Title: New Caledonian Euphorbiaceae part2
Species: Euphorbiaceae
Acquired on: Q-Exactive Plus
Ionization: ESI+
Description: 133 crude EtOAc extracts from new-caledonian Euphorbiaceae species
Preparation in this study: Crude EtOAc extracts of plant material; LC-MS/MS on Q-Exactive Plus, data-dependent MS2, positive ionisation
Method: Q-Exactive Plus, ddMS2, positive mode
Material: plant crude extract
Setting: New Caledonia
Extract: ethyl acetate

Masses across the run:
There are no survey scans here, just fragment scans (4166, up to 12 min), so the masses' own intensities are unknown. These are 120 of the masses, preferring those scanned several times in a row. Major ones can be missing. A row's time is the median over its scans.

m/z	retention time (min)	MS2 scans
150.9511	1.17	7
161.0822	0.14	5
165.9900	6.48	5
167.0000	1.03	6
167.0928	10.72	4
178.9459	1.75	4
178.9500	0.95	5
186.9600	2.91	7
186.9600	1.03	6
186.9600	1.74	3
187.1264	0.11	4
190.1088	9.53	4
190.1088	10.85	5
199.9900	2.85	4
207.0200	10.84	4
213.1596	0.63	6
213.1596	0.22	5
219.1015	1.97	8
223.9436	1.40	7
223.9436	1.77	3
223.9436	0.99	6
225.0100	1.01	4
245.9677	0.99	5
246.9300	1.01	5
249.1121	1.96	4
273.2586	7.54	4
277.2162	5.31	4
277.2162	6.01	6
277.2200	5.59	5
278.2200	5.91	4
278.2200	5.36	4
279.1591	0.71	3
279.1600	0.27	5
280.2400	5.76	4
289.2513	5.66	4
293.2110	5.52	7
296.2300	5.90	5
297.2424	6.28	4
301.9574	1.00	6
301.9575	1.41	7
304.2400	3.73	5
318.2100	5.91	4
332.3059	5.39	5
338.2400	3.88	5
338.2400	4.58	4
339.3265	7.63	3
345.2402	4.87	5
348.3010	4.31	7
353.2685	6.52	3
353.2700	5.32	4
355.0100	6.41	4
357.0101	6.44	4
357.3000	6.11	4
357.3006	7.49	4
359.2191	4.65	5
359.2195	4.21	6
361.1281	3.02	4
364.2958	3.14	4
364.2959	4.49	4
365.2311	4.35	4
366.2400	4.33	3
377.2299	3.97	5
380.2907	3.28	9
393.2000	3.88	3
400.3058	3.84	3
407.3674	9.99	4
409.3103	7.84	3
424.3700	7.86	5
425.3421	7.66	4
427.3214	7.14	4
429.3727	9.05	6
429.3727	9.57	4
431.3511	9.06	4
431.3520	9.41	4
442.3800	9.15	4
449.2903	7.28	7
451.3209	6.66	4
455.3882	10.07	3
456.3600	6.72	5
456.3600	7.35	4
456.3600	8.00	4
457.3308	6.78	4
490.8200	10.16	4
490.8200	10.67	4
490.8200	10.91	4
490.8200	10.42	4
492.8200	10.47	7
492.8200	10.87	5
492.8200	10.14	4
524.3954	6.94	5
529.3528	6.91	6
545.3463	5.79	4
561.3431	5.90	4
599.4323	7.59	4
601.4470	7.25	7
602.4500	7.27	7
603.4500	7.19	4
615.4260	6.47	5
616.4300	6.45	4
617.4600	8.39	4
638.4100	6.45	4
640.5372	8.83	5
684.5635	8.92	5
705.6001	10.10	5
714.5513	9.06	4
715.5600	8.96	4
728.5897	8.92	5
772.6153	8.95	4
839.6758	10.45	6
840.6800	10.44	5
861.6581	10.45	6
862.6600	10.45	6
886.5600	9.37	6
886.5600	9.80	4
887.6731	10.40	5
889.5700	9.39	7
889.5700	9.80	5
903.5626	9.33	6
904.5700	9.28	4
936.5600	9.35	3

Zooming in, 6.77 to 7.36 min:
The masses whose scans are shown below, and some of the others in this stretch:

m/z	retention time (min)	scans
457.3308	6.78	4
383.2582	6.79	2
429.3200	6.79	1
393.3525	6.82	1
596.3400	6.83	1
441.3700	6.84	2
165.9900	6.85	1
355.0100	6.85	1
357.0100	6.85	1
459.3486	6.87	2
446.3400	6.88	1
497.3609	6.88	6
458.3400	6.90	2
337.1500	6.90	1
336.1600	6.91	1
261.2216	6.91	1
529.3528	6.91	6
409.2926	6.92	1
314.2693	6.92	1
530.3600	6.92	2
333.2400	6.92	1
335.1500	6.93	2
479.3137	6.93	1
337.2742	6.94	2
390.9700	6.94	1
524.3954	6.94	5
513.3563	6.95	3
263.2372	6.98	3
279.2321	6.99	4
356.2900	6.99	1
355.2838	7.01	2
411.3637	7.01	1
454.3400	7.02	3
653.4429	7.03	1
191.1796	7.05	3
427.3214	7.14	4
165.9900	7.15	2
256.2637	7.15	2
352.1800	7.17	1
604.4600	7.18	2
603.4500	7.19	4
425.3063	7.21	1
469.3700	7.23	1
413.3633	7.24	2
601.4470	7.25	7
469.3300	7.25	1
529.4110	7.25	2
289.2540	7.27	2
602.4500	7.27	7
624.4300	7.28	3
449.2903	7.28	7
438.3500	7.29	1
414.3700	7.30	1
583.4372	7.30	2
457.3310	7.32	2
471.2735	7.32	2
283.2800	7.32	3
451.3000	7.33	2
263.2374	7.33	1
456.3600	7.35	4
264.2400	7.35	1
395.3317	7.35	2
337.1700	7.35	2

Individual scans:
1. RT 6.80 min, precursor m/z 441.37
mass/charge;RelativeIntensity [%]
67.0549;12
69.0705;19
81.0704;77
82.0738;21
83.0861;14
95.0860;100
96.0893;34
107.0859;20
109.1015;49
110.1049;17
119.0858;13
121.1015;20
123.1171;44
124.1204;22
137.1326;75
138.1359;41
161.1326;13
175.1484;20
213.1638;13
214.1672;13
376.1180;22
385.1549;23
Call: Low-mass fragments fit 161.1326 C12H17+, 137.1326 C10H17+, 119.0858 C9H11+, 109.1015 C8H13+, 107.0859 C8H11+, 95.0860 C7H11+, 83.0861 C6H11+, 81.0704 C6H9+, 69.0705 C5H9+, 67.0549 C5H7+. No formula scored well. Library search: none.

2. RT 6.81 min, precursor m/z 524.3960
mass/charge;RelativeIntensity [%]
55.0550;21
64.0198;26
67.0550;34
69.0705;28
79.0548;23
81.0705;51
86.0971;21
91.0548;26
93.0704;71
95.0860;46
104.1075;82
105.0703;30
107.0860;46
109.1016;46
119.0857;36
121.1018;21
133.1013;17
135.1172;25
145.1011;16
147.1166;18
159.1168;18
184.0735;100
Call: Low-mass fragments fit 159.1168 C12H15+, 147.1166 C11H15+, 145.1011 C11H13+, 119.0857 C9H11+, 109.1016 C8H13+, 107.0860 C8H11+, 105.0703 C8H9+, 104.1075 C5H14NO+, 95.0860 C7H11+, 93.0704 C7H9+, 91.0548 C7H7+, 81.0705 C6H9+, 79.0548 C6H7+, 69.0705 C5H9+. Often a marker: 104.1075 (choline), 91.0548 (benzyl or tropylium); isomers are possible. No formula scored well. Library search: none.

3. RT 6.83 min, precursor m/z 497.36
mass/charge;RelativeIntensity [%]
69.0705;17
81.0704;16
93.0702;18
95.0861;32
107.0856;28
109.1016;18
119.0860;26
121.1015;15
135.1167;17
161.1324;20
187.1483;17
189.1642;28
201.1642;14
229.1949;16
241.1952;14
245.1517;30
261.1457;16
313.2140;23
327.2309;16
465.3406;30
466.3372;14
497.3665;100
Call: Low-mass fragments fit 161.1324 C12H17+, 119.0860 C9H11+, 109.1016 C8H13+, 107.0856 C8H11+, 95.0861 C7H11+, 93.0702 C7H9+, 81.0704 C6H9+, 69.0705 C5H9+. No formula scored well. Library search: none.

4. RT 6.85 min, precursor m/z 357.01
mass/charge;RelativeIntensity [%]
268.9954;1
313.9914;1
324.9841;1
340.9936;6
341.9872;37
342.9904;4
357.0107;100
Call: Best ion formula, uncertain: C16H13Cl2O5+. The selected precursor is its M+2 isotope peak.

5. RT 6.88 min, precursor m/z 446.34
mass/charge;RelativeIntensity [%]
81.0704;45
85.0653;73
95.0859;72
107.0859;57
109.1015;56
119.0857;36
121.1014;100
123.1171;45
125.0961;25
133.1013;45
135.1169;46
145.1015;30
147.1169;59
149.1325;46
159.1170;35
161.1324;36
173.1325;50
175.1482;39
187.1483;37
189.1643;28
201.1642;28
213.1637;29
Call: Low-mass fragments fit 173.1325 C13H17+, 161.1324 C12H17+, 159.1170 C12H15+, 149.1325 C11H17+, 147.1169 C11H15+, 145.1015 C11H13+, 125.0961 C8H13O+, 119.0857 C9H11+, 109.1015 C8H13+, 107.0859 C8H11+, 95.0859 C7H11+, 85.0653 C5H9O+, 81.0704 C6H9+. No formula scored well. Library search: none.

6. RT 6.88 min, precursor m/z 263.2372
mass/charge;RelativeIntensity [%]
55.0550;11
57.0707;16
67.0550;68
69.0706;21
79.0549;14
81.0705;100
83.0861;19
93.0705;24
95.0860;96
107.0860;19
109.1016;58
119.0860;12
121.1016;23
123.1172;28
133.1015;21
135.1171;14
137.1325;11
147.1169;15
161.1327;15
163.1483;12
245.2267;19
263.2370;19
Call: FA 18:2, C18H32O2, [M+H-H2O]+ (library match). Class: fatty acid.
Annotated peaks:
263.2370 = C18H31O+ precursor
161.1327 = C12H17+
147.1169 = C11H15+
137.1325 = C10H17+
119.0860 = C9H11+
109.1016 = C8H13+
107.0860 = C8H11+
95.0860 = C7H11+
93.0705 = C7H9+
83.0861 = C6H11+
81.0705 = C6H9+
79.0549 = C6H7+
69.0706 = C5H9+
67.0550 = C5H7+
57.0707 = C4H9+
55.0550 = C4H7+

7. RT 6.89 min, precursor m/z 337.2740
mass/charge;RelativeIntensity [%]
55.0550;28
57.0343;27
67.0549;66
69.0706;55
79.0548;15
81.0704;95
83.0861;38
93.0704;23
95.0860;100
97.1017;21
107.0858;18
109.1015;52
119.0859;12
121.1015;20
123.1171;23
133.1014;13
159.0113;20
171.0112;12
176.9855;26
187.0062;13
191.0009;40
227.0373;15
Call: Low-mass fragments fit 119.0859 C9H11+, 109.1015 C8H13+, 107.0858 C8H11+, 97.1017 C7H13+, 95.0860 C7H11+, 93.0704 C7H9+, 83.0861 C6H11+, 81.0704 C6H9+, 79.0548 C6H7+. No formula scored well. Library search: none.

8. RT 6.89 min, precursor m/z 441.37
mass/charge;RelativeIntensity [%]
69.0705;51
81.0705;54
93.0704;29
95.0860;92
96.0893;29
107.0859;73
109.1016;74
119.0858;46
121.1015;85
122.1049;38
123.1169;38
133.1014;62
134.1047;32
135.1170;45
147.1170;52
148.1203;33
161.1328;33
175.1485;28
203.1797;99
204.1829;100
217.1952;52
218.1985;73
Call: Low-mass fragments fit 161.1328 C12H17+, 147.1170 C11H15+, 119.0858 C9H11+, 109.1016 C8H13+, 107.0859 C8H11+, 95.0860 C7H11+, 93.0704 C7H9+, 81.0705 C6H9+, 69.0705 C5H9+. No formula scored well. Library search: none.

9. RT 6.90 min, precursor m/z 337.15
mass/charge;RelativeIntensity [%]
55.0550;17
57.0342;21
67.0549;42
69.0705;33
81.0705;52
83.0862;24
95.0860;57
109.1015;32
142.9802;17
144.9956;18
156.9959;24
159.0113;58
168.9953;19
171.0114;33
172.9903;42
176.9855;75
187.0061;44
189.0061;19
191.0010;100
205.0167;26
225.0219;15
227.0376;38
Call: Low-mass fragments fit 109.1015 C8H13+, 95.0860 C7H11+, 83.0862 C6H11+, 81.0705 C6H9+, 69.0705 C5H9+. No formula scored well. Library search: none.

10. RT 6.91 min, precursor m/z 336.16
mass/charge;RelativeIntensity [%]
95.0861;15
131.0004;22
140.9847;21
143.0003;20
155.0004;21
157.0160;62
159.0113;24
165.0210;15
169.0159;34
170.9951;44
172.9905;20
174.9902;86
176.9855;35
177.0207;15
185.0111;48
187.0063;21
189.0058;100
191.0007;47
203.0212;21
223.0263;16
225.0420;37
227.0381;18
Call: Reads as metal adduct ion. Confidence 0.64.

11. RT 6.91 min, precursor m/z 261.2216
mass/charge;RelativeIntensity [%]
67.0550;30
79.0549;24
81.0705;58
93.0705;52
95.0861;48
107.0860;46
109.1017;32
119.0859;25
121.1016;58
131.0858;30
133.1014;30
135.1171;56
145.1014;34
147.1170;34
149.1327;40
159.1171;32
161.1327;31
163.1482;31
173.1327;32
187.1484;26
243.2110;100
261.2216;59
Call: Lipid FA 18:3 (C18H30O2, [M+H-H2O]+), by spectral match. The chain is known only by its carbons and double bonds. Compound class: fatty acid.
Annotated peaks:
261.2216 = C18H29O+ precursor
243.2110 = C18H27+
187.1484 = C14H19+
173.1327 = C13H17+
163.1482 = C12H19+
161.1327 = C12H17+
159.1171 = C12H15+
149.1327 = C11H17+
147.1170 = C11H15+
145.1014 = C11H13+
131.0858 = C10H11+
119.0859 = C9H11+
109.1017 = C8H13+
107.0860 = C8H11+
95.0861 = C7H11+
93.0705 = C7H9+
81.0705 = C6H9+
79.0549 = C6H7+
67.0550 = C5H7+

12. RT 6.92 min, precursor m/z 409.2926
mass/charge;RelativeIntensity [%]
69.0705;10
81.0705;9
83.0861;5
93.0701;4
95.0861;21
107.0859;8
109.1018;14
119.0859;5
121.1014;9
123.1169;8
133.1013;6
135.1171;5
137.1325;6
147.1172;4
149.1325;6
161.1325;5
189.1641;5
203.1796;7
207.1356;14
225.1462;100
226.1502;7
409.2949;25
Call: Low-mass fragments fit 161.1325 C12H17+, 149.1325 C11H17+, 137.1325 C10H17+, 109.1018 C8H13+, 107.0859 C8H11+, 95.0861 C7H11+, 83.0861 C6H11+, 81.0705 C6H9+, 69.0705 C5H9+. No formula scored well. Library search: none.

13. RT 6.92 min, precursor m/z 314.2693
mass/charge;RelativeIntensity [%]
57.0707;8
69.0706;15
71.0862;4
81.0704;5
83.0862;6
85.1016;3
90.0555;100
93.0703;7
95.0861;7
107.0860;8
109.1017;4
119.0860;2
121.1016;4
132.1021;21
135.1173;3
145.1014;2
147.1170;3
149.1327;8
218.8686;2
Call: [M+H]+ of C18H35NO3; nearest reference C(CCCCCCCCCCCCC)C(=O)NC(C)C(=O)O, or a close isomer. Chain, branch and double-bond positions are not determined.
Annotated peaks:
109.1017 = C8H13+
95.0861 = C7H11+
90.0555 = C3H8NO2+
85.1016 = C6H13+
83.0862 = C6H11+
81.0704 = C6H9+
71.0862 = C5H11+
69.0706 = C5H9+
57.0707 = C4H9+

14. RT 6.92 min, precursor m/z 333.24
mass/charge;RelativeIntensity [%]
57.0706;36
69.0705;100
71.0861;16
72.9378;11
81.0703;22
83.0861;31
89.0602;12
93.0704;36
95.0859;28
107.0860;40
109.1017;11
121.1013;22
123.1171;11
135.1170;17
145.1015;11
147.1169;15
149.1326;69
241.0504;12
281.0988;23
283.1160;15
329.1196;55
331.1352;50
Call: Low-mass fragments fit 149.1326 C11H17+, 109.1017 C8H13+, 107.0860 C8H11+, 95.0859 C7H11+, 93.0704 C7H9+, 89.0602 C4H9O2+, 83.0861 C6H11+, 81.0703 C6H9+, 71.0861 C5H11+, 69.0705 C5H9+. No formula scored well. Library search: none.

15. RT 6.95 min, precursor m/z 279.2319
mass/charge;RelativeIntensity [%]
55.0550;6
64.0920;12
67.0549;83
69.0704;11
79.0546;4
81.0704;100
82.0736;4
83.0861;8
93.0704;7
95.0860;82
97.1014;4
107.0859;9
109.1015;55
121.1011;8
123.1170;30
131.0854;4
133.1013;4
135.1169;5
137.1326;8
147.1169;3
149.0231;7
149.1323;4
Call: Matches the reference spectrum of FA 18:2;O: C18H32O3, ion [M+H-H2O]+. The places of the oxygens and of any double bond are not determined. Compound class: fatty acid.
Annotated peaks:
149.1323 = C11H17+
147.1169 = C11H15+
137.1326 = C10H17+
131.0854 = C10H11+
109.1015 = C8H13+
107.0859 = C8H11+
97.1014 = C7H13+
95.0860 = C7H11+
93.0704 = C7H9+
83.0861 = C6H11+
81.0704 = C6H9+
79.0546 = C6H7+
69.0704 = C5H9+
67.0549 = C5H7+
55.0550 = C4H7+

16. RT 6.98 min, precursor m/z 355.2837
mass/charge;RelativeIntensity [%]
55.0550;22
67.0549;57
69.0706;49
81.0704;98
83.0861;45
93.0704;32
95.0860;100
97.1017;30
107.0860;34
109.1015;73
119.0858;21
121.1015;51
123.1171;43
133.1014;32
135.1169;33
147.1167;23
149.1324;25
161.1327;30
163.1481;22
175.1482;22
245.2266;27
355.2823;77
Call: Tentative: MG 18:2 (C21H38O4, [M+H]+). Class: monoacylglycerol.
Annotated peaks:
355.2823 = C21H39O4+ precursor
245.2266 = C18H29+
175.1482 = C13H19+
163.1481 = C12H19+
161.1327 = C12H17+
149.1324 = C11H17+
147.1167 = C11H15+
119.0858 = C9H11+
109.1015 = C8H13+
107.0860 = C8H11+
97.1017 = C7H13+
95.0860 = C7H11+
93.0704 = C7H9+
83.0861 = C6H11+
81.0704 = C6H9+

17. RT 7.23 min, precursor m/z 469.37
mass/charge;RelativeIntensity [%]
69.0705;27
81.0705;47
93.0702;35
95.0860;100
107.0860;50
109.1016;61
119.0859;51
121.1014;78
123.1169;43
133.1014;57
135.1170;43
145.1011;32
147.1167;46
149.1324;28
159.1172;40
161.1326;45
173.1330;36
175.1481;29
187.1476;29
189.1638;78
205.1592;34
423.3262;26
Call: Low-mass fragments fit 173.1330 C13H17+, 161.1326 C12H17+, 159.1172 C12H15+, 149.1324 C11H17+, 147.1167 C11H15+, 145.1011 C11H13+, 119.0859 C9H11+, 109.1016 C8H13+, 107.0860 C8H11+, 95.0860 C7H11+, 93.0702 C7H9+, 81.0705 C6H9+, 69.0705 C5H9+. No formula scored well. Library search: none.

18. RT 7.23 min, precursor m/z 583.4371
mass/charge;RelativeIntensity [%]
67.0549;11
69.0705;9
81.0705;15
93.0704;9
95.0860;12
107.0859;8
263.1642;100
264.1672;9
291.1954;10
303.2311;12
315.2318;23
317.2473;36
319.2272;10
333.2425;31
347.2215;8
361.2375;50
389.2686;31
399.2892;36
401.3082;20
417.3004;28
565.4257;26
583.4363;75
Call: Low-mass fragments fit 107.0859 C8H11+, 95.0860 C7H11+, 93.0704 C7H9+, 81.0705 C6H9+, 69.0705 C5H9+. No formula scored well. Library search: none.

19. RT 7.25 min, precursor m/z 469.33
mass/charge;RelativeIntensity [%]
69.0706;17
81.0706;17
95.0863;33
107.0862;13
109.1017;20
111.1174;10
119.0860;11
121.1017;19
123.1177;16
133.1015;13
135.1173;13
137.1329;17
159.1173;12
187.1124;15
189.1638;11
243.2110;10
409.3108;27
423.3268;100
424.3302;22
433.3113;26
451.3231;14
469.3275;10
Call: Low-mass fragments fit 159.1173 C12H15+, 137.1329 C10H17+, 119.0860 C9H11+, 111.1174 C8H15+, 109.1017 C8H13+, 107.0862 C8H11+, 81.0706 C6H9+. No formula scored well. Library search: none.

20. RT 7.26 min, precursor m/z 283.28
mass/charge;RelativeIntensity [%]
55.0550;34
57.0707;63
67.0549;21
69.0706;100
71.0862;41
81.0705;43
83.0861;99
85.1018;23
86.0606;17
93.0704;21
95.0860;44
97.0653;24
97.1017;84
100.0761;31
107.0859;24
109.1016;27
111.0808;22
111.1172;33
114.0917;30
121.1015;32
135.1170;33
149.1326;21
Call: Low-mass fragments fit 83.0861 C6H11+, 81.0705 C6H9+, 71.0862 C5H11+. No formula scored well. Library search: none.

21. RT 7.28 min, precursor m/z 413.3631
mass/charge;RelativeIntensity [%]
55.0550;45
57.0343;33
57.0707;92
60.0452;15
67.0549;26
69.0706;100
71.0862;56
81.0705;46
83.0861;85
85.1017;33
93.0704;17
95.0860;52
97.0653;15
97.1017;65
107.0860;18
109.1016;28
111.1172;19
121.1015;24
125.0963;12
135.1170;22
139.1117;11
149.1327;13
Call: Low-mass fragments fit 149.1327 C11H17+, 139.1117 C9H15O+, 125.0963 C8H13O+, 111.1172 C8H15+, 109.1016 C8H13+, 107.0860 C8H11+, 97.1017 C7H13+, 97.0653 C6H9O+, 95.0860 C7H11+, 93.0704 C7H9+, 85.1017 C6H13+, 83.0861 C6H11+, 81.0705 C6H9+, 71.0862 C5H11+. No formula scored well. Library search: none.

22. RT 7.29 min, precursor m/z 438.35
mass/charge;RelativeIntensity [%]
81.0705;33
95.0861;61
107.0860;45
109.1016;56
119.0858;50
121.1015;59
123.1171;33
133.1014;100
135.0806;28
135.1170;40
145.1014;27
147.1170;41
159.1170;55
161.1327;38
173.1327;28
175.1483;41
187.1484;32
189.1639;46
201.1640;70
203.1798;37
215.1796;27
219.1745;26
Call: Low-mass fragments fit 173.1327 C13H17+, 161.1327 C12H17+, 159.1170 C12H15+, 147.1170 C11H15+, 145.1014 C11H13+, 135.0806 C9H11O+, 119.0858 C9H11+, 109.1016 C8H13+, 107.0860 C8H11+, 95.0861 C7H11+, 81.0705 C6H9+. No formula scored well. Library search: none.

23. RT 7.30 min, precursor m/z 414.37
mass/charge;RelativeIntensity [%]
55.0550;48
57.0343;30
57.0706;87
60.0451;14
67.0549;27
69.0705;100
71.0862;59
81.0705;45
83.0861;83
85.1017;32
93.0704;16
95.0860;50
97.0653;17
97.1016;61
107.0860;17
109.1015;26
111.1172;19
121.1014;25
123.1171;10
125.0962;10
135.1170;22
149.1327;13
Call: Low-mass fragments fit 149.1327 C11H17+, 125.0962 C8H13O+, 111.1172 C8H15+, 109.1015 C8H13+, 107.0860 C8H11+, 97.1016 C7H13+, 97.0653 C6H9O+, 95.0860 C7H11+, 93.0704 C7H9+, 85.1017 C6H13+, 83.0861 C6H11+, 81.0705 C6H9+, 71.0862 C5H11+, 69.0705 C5H9+. No formula scored well. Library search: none.

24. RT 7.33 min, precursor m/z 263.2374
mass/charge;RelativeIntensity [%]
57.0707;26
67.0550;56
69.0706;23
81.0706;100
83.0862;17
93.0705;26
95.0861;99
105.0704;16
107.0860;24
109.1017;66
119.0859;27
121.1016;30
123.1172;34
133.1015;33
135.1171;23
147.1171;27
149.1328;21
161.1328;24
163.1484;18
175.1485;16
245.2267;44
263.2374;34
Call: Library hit: 2,4,6-Tri-tert-butylphenol; C18H30O; [M+H]+; CC(C)(C)c1cc(C(C)(C)C)c(O)c(C(C)(C)C)c1. Class: Benzene and substituted derivatives.
Annotated peaks:
263.2374 = C18H31O+ precursor
245.2267 = C18H29+
175.1485 = C13H19+
163.1484 = C12H19+
161.1328 = C12H17+
149.1328 = C11H17+
147.1171 = C11H15+
119.0859 = C9H11+
109.1017 = C8H13+
107.0860 = C8H11+
105.0704 = C8H9+
95.0861 = C7H11+
93.0705 = C7H9+
83.0862 = C6H11+
81.0706 = C6H9+
69.0706 = C5H9+
67.0550 = C5H7+
57.0707 = C4H9+

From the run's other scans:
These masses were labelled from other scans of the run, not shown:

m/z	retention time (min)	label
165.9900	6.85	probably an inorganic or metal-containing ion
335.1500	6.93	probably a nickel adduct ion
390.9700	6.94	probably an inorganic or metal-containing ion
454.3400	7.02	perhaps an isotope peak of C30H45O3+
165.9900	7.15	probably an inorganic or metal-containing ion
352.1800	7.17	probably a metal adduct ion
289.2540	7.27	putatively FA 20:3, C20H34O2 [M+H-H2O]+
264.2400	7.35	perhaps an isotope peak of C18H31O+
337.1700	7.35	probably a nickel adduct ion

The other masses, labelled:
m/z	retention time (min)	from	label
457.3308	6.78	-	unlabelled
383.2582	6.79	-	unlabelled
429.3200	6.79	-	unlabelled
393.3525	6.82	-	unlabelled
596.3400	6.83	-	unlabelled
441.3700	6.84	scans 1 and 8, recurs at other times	unlabelled (perhaps background, or a peak's tail)
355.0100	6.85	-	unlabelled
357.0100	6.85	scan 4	perhaps an isotope peak of C16H13Cl2O5+
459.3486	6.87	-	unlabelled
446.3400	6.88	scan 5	unlabelled
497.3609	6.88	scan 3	unlabelled
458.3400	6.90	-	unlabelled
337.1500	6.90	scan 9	unlabelled
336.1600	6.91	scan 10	probably a metal adduct ion
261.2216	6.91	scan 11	putatively FA 18:3, C18H30O2 [M+H-H2O]+
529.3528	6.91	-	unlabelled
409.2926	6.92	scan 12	unlabelled
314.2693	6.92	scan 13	tentatively CCCCCCCCCCCCCCC(=O)NC(C)C(=O)O or an isomer, C18H35NO3 [M+H]+
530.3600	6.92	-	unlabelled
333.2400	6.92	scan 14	unlabelled
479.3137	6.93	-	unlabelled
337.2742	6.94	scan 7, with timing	probably [M+H-H2O]+ of the molecule that gives 355.2838 (tentatively MG 18:2 or an isomer)
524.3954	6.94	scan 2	unlabelled
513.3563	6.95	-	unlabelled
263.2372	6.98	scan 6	putatively FA 18:2, C18H32O2 [M+H-H2O]+
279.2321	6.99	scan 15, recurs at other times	putatively FA 18:2;O, C18H32O3 [M+H-H2O]+ (perhaps background, or a peak's tail)
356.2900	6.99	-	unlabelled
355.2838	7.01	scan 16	tentatively MG 18:2 or an isomer, C21H38O4 [M+H]+
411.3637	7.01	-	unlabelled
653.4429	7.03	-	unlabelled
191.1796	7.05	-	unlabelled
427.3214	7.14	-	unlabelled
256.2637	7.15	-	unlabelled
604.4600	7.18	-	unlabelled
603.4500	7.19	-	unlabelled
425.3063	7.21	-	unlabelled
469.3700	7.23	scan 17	unlabelled
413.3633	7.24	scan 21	unlabelled
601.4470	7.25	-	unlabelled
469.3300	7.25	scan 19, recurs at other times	unlabelled (perhaps background, or a peak's tail)
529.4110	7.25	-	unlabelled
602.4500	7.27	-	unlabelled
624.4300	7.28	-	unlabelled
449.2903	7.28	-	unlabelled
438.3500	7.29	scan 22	unlabelled
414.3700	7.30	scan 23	unlabelled
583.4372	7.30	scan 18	unlabelled
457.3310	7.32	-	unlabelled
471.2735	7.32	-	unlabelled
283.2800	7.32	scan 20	unlabelled
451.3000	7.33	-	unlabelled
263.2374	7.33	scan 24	putatively 2,4,6-Tri-tert-butylphenol, C18H30O [M+H]+, usually a lab contaminant
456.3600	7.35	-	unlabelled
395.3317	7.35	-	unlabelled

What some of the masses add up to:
- At 7.01 min, 2 masses probably come from one molecule, tentatively MG 18:2 or an isomer (C21H38O4): 355.2838 [M+H]+ and 337.2742 [M+H-H2O]+.